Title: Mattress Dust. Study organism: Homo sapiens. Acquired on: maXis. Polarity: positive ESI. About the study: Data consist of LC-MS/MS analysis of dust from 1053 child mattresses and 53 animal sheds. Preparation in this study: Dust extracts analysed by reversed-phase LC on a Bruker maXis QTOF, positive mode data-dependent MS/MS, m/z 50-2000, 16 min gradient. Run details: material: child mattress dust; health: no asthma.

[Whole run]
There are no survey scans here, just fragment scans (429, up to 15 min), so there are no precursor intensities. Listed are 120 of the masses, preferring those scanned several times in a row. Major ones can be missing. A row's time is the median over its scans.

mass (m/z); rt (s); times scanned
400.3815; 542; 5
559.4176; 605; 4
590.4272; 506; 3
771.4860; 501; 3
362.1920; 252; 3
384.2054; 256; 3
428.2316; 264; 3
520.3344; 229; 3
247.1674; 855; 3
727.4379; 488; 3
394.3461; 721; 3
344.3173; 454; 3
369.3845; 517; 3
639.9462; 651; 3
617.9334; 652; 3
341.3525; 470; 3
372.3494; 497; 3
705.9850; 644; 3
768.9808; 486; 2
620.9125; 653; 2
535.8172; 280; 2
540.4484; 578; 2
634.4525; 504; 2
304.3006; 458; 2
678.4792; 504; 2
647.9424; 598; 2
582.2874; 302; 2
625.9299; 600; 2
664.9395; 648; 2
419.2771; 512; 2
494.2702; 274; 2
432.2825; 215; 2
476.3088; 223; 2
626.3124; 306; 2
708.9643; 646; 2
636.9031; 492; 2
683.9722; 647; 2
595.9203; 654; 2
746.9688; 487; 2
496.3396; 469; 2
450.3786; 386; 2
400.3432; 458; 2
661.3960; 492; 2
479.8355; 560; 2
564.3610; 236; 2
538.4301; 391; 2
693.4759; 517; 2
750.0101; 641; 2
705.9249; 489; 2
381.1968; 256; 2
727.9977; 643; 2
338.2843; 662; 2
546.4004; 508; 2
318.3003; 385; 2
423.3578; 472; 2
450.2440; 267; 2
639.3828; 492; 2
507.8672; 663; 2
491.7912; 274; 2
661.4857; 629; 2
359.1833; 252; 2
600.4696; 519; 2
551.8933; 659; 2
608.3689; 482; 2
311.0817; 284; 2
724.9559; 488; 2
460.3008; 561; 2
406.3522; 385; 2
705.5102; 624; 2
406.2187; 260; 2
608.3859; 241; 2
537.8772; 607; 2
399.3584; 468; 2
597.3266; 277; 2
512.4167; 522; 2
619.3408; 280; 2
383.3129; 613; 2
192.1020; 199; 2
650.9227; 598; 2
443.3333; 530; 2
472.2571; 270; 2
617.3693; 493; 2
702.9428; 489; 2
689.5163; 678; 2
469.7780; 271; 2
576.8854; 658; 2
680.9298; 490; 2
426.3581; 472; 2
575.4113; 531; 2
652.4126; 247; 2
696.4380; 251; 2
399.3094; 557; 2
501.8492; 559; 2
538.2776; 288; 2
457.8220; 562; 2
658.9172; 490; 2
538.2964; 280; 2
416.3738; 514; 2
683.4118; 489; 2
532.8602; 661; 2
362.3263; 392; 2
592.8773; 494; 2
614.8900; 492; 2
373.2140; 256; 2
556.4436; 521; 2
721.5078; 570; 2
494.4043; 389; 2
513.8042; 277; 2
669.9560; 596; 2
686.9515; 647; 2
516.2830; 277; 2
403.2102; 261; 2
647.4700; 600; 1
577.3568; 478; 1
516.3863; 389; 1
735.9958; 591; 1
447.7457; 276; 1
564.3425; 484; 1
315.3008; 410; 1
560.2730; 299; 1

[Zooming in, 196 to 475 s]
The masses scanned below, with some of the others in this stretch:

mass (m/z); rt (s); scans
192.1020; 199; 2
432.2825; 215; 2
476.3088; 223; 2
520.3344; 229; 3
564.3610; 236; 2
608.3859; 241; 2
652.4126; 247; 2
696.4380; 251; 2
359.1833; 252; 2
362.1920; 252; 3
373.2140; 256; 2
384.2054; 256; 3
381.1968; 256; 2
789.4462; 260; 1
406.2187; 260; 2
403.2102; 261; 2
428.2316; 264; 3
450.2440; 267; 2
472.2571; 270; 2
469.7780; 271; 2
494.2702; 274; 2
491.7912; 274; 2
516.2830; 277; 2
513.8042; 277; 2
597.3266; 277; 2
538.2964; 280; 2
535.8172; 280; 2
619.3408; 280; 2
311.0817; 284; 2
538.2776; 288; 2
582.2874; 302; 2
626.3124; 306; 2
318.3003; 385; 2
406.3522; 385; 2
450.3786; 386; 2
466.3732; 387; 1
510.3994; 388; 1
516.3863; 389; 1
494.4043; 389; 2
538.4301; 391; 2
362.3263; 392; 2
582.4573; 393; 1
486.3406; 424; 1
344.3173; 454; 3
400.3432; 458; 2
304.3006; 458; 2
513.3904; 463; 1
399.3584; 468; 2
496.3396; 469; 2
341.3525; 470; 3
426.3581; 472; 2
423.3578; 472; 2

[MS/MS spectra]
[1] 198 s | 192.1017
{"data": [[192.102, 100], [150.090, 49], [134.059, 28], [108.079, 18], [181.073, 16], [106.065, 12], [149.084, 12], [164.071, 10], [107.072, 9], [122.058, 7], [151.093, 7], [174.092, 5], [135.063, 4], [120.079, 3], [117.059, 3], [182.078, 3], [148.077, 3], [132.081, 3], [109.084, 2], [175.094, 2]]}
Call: The ion is C11H14NO2+. Confidence 1.00.
Assigned peaks: 106.065 C7H8N+ (C4H6O2 lost); 108.079 C7H10N+ (C4H4O2 lost); 120.079 C8H10N+ (C3H4O2 lost); 122.058 C7H8NO+ (C4H6O lost); 132.081 C9H10N+ (C2H4O2 lost); 134.059 C8H8NO+ (C3H6O lost); 148.077 C9H10NO+ (C2H4O lost); 150.090 C9H12NO+ (C2H2O lost); 164.071 C9H10NO2+ (C2H4 lost); 174.092 C11H12NO+ (H2O lost); 192.102 precursor

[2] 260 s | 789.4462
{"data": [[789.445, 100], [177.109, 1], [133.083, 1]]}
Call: Ion formula probably C34H70NaO18+. Another ion of the same compound would help confirm this.

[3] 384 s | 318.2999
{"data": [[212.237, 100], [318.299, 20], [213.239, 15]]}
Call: Ion formula probably C18H40NO3+. Confidence 0.88.
Assigned peaks: 212.237 C14H30N+; 318.299 precursor

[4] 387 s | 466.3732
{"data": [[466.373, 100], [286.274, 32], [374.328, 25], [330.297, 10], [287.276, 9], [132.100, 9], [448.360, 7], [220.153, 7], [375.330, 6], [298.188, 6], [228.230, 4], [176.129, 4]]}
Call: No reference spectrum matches. Tentative formulas, best first: C24H52NO7+ 0.84. Assuming C24H52NO7+: assigned ions: 448.360 C24H50NO6+, 374.328 C21H44NO4+, 330.297 C19H40NO3+, 298.188 C12H28NO7+, 286.274 C17H36NO2+, 228.230 C14H30NO+, 220.153 C10H22NO4+, 176.129 C8H18NO3+. Losses from the precursor: H2O to 448.360.

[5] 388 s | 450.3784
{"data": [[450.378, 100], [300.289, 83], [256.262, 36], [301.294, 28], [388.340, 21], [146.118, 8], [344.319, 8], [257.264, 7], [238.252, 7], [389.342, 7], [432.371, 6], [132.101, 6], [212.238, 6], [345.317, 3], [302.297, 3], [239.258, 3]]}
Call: Likely formula C24H51NO6 ([M+H]+, ion C24H52NO6+). Confidence 0.86.
Ranked candidates for C24H51NO6 [M+H]+: CCCCCCCCCCCCN(CCOCCO)CCOCCOCCOCCO (in silico) 0.16; CCCCCCCCCCCCN(CCOCCOCCO)CCOCCOCCO 0.08; none of these 0.76
Assigned peaks: 132.101 C6H14NO2+; 146.118 C7H16NO2+; 212.238 C14H30N+; 238.252 C16H32N+; 256.262 C16H34NO+; 300.289 C18H38NO2+; 344.319 C20H42NO3+; 388.340 C22H46NO4+ (C2H6O2 lost); 432.371 C24H50NO5+ (H2O lost); 450.378 precursor

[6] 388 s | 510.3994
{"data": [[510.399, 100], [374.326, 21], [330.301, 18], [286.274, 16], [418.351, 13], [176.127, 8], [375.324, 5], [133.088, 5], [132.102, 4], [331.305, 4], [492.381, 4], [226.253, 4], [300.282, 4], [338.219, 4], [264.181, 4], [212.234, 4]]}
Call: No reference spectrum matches. Tentative formulas, best first: C26H56NO8+ 0.36.

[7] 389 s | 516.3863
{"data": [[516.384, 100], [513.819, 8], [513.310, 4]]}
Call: Ion formula probably C26H55NNaO7+. Another ion of the same compound would help confirm this.

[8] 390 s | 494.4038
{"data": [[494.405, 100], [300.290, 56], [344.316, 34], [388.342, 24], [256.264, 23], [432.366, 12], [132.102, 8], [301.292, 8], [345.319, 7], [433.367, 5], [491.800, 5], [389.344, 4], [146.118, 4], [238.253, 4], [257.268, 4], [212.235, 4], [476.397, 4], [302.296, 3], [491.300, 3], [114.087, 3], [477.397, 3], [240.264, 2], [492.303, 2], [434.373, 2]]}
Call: Likely formula C26H55NO7 ([M+H]+, ion C26H56NO7+). Confidence 0.81.
Ranked candidates for C26H55NO7 [M+H]+: CCCCCCCCCCCCN(CCOCCO)CCOCCOCCOCCOCCO (in silico) 0.09; CCCCCCCCCCCCN(CCOCCOCCO)CCOCCOCCOCCO (in silico) 0.05; CCCCCCCCCCCCN(CCO)CCOCCOCCOCCOCCOCCO (in silico) 0.03; none of these 0.83
Assigned peaks: 132.102 C6H14NO2+; 146.118 C7H16NO2+; 212.235 C14H30N+; 238.253 C16H32N+; 256.264 C16H34NO+; 300.290 C18H38NO2+; 344.316 C20H42NO3+; 388.342 C22H46NO4+; 432.366 C24H50NO5+ (C2H6O2 lost); 476.397 C26H54NO6+ (H2O lost); 494.405 precursor

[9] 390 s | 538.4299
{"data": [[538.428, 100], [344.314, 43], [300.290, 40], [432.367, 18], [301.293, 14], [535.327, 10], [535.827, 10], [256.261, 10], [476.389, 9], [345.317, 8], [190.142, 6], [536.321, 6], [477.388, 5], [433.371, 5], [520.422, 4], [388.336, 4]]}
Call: Tentatively CCCCCCCCCCCCN(CCOCCOCCOCCO)CCOCCOCCOCCO or a related isomer (C28H59NO8, [M+H]+). This scan alone may not settle the call. Confidence 0.69.
Assigned peaks: 190.142 C9H20NO3+; 256.261 C16H34NO+; 300.290 C18H38NO2+; 344.314 C20H42NO3+; 432.367 C24H50NO5+; 476.389 C26H54NO6+ (C2H6O2 lost); 520.422 C28H58NO7+ (H2O lost); 538.428 precursor

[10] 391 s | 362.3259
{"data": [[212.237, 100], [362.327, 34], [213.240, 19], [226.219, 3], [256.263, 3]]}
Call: The ion is C20H44NO4+. May be an in-source fragment. Confidence 0.96.
Assigned peaks: 212.237 C14H30N+; 362.327 precursor

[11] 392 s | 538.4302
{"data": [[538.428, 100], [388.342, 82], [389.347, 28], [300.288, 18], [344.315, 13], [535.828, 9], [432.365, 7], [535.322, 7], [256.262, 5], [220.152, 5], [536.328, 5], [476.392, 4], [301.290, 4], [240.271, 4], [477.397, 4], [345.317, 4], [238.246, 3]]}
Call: Tentatively CCCCCCCCCCCCN(CCOCCOCCOCCO)CCOCCOCCOCCO or a related isomer (C28H59NO8, [M+H]+). Confidence 0.69.
Assigned peaks: 256.262 C16H34NO+; 300.288 C18H38NO2+; 344.315 C20H42NO3+; 388.342 C22H46NO4+; 432.365 C24H50NO5+; 476.392 C26H54NO6+ (C2H6O2 lost); 538.428 precursor

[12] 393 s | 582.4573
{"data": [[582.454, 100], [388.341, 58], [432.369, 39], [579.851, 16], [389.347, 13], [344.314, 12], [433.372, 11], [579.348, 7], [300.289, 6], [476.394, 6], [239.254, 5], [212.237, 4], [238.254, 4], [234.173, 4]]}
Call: Ion formula probably C30H64NO9+. Confidence 0.64.
Ranked candidates for C30H63NO9 [M+H]+: CCCCCCCCCCCCN(CCOCCOCCOCCO)CCOCCOCCOCCOCCO (in silico) 0.22; none of these 0.78
Assigned peaks: 212.237 C14H30N+; 238.254 C16H32N+; 300.289 C18H38NO2+; 344.314 C20H42NO3+; 388.341 C22H46NO4+; 432.369 C24H50NO5+; 476.394 C26H54NO6+; 582.454 precursor

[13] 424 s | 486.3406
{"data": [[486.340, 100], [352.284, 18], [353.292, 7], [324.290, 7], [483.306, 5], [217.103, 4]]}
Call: Likely formula C24H49NO7 ([M+Na]+, ion C24H49NNaO7+). Another ion of the same compound would help confirm this. Confidence 0.75.

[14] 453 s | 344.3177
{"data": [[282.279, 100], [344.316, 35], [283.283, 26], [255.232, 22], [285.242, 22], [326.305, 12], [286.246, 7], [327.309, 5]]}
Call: Ion formula probably C20H42NO3+. This scan alone may not settle the call. Confidence 0.90.
Assigned peaks: 255.232 C16H31O2+ (C4H11NO lost); 282.279 C18H36NO+ (C2H6O2 lost); 285.242 C17H33O3+ (C3H9N lost); 326.305 C20H40NO2+ (H2O lost); 344.316 precursor

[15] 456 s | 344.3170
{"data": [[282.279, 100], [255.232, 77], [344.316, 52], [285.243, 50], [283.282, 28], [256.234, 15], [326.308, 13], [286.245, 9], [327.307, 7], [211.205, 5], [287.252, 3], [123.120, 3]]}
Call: Ion formula probably C20H42NO3+. Confidence 0.74.
Assigned peaks: 211.205 C14H27O+; 255.232 C16H31O2+ (C4H11NO lost); 282.279 C18H36NO+ (C2H6O2 lost); 285.243 C17H33O3+ (C3H9N lost); 326.308 C20H40NO2+ (H2O lost); 344.316 precursor

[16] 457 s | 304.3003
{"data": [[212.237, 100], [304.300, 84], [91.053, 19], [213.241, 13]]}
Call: [M]+ of C21H38N: Benzododecinium, CCCCCCCCCCCC[N+](C)(C)Cc1ccccc1, or an isomer much like it. Confidence 0.94.
Assigned peaks: 91.053 C7H7+; 212.237 C14H30N+ (C7H8 lost); 304.300 precursor

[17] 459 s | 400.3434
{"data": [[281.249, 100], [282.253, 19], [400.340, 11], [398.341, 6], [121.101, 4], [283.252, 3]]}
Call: Likely formula C23H46NO4 ([M]+, ion C23H46NO4+). This scan alone may not settle the call. Confidence 0.90.
Ranked candidates for C23H46NO4 [M]+: CCCCCCC=CCCCCCCCC(=O)OCC[N+](C)(CCO)CCO 0.22; 2-[(3S)-3-acetyloxyhexadecanoyl]oxyethyl-trimethylazanium, CCCCCCCCCCCCCC(CC(=O)OCC[N+](C)(C)C)OC(C)=O 0.08; none of these 0.70
Assigned peaks: 121.101 C9H13+; 281.249 C18H33O2+; 400.340 precursor

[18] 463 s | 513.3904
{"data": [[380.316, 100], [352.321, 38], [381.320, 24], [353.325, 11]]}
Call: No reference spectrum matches. Tentative formulas, best first: C28H53N2O6+ 0.25.

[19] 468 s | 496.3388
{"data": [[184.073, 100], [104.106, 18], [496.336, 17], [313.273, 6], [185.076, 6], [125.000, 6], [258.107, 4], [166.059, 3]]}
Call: LPC 16:0, C24H50NO7P, [M+H]+; lysophosphatidylcholine by its class-specific fragments. Branching and the place of the chain on the backbone are not determined.
Assigned peaks: 104.106 C5H14NO+; 125.000 C2H6O4P+; 184.073 C5H15NO4P+; 313.273 C19H37O3+; 496.336 precursor

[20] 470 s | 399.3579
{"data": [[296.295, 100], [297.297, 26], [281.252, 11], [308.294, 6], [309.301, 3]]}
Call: Likely pendecamaine, CCCCCCCCCCCCCCCC(=O)NCCC[N+](C)(C)CC(=O)[O-] or a close isomer (C23H46N2O3, [M+H]+). Confidence 0.81.
Assigned peaks: 296.295 C19H38NO+; 308.294 C20H38NO+ (C3H9NO2 lost)

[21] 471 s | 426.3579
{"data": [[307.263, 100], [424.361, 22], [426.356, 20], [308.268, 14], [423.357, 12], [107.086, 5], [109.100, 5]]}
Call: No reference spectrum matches. Tentative formulas, best first: C25H48NO4+ 0.69. If right, neutral C25H47NO4, [M+H]+. Assuming C25H48NO4+: peaks explained: 307.263 C20H35O2+, 109.100 C8H13+, 107.086 C8H11+.

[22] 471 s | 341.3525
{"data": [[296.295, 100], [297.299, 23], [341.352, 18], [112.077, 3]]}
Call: The ion is C21H45N2O+. Confidence 0.94.
Ranked candidates for C21H44N2O [M+H]+: N-[3-(dimethylamino)propyl]hexadecanamide, CCCCCCCCCCCCCCCC(=O)NCCCN(C)C 0.35; N-[2-(dimethylamino)ethyl]heptadecanamide, CCCCCCCCCCCCCCCCC(=O)NCCN(C)C 0.16; N-[2-(dimethylamino)ethyl]-N-methylhexadecanamide, CCCCCCCCCCCCCCCC(=O)N(C)CCN(C)C 0.08; none of these 0.41
Assigned peaks: 296.295 C19H38NO+ (C2H7N lost); 341.352 precursor

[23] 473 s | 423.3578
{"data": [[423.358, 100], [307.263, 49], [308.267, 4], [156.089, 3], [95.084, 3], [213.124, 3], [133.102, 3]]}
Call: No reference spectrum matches. Tentative formulas, best first: C25H47N2O3+ 0.58. If right, neutral C25H46N2O3, [M+H]+. Assuming C25H47N2O3+: peaks explained: 307.263 C20H35O2+, 213.124 C10H17N2O3+, 95.084 C7H11+.

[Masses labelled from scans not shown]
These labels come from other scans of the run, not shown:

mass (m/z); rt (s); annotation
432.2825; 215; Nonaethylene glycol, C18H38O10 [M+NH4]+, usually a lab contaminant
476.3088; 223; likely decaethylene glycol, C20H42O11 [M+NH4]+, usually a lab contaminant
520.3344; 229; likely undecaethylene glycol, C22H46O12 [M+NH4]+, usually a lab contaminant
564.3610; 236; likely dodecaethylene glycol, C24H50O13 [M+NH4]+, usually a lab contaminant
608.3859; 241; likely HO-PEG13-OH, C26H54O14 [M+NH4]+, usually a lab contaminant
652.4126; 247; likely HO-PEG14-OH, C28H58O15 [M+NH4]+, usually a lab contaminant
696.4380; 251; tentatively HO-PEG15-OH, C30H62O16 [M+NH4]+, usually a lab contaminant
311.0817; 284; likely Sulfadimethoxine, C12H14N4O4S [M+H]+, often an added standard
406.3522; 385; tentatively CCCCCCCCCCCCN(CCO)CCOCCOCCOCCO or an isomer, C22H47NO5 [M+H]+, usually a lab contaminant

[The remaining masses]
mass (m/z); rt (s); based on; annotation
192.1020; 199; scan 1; C11H14NO2+
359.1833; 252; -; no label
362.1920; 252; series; probably a PEG-type polymer or detergent, one of a series with steps of C2H4O
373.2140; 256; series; probably a PEG-type polymer or detergent, one of a series with steps of C2H4O
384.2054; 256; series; probably a PEG-type polymer or detergent, one of a series with steps of C2H4O
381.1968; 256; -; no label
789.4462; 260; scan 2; tentatively C34H70NaO18+
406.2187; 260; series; probably a PEG-type polymer or detergent, one of a series with steps of C2H4O
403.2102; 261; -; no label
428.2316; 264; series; probably a PEG-type polymer or detergent, one of a series with steps of C2H4O
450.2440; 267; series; probably a PEG-type polymer or detergent, one of a series with steps of C2H4O
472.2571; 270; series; probably a PEG-type polymer or detergent, one of a series with steps of C2H4O
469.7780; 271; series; probably a PEG-type polymer or detergent, one of a series with steps of C2H4O
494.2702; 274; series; probably a PEG-type polymer or detergent, one of a series with steps of C2H4O
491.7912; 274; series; probably a PEG-type polymer or detergent, one of a series with steps of C2H4O
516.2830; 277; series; probably a PEG-type polymer or detergent, one of a series with steps of C2H4O
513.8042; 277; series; probably a PEG-type polymer or detergent, one of a series with steps of C2H4O
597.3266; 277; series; probably a PEG-type polymer or detergent, one of a series with steps of C2H4O
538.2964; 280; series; probably a PEG-type polymer or detergent, one of a series with steps of C2H4O
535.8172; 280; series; probably a PEG-type polymer or detergent, one of a series with steps of C2H4O
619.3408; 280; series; probably a PEG-type polymer or detergent, one of a series with steps of C2H4O
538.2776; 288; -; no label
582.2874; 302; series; probably a PEG-type polymer or detergent, one of a series with steps of C2H4O
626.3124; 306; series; probably a PEG-type polymer or detergent, one of a series with steps of C2H4O
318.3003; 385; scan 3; tentatively C18H40NO3+, in a PEG-type series, so probably a contaminant
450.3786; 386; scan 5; probably C24H51NO6 [M+H]+, in a PEG-type series, so probably a contaminant
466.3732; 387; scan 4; no label
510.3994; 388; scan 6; no label
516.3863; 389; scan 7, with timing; probably [M+Na]+ of the molecule that gives 494.4043 (C26H55NO7), in a PEG-type series, so probably a contaminant
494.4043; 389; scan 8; probably C26H55NO7 [M+H]+, in a PEG-type series, so probably a contaminant
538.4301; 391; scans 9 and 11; tentatively CCCCCCCCCCCCN(CCOCCOCCOCCO)CCOCCOCCOCCO or an isomer, C28H59NO8 [M+H]+, usually a lab contaminant
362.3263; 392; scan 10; C20H44NO4+, in a PEG-type series, so probably a contaminant
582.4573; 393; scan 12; tentatively C30H64NO9+, in a PEG-type series, so probably a contaminant
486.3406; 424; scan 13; probably C24H49NO7 [M+Na]+
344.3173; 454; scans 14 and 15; tentatively C20H42NO3+
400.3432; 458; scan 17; probably C23H46NO4 [M]+
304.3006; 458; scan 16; Benzododecinium or an isomer, C21H38N [M]+, usually a lab contaminant
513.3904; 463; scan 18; no label
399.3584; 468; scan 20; likely pendecamaine or an isomer, C23H46N2O3 [M+H]+, usually a lab contaminant
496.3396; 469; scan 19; LPC 16:0, C24H50NO7P [M+H]+
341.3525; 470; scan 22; C21H45N2O+
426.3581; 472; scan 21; no label
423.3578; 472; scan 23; no label

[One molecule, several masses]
- At 389 s, 2 masses probably come from one molecule, C26H55NO7, in a PEG-type series, so probably a contaminant: 494.4043 [M+H]+ and 516.3863 [M+Na]+.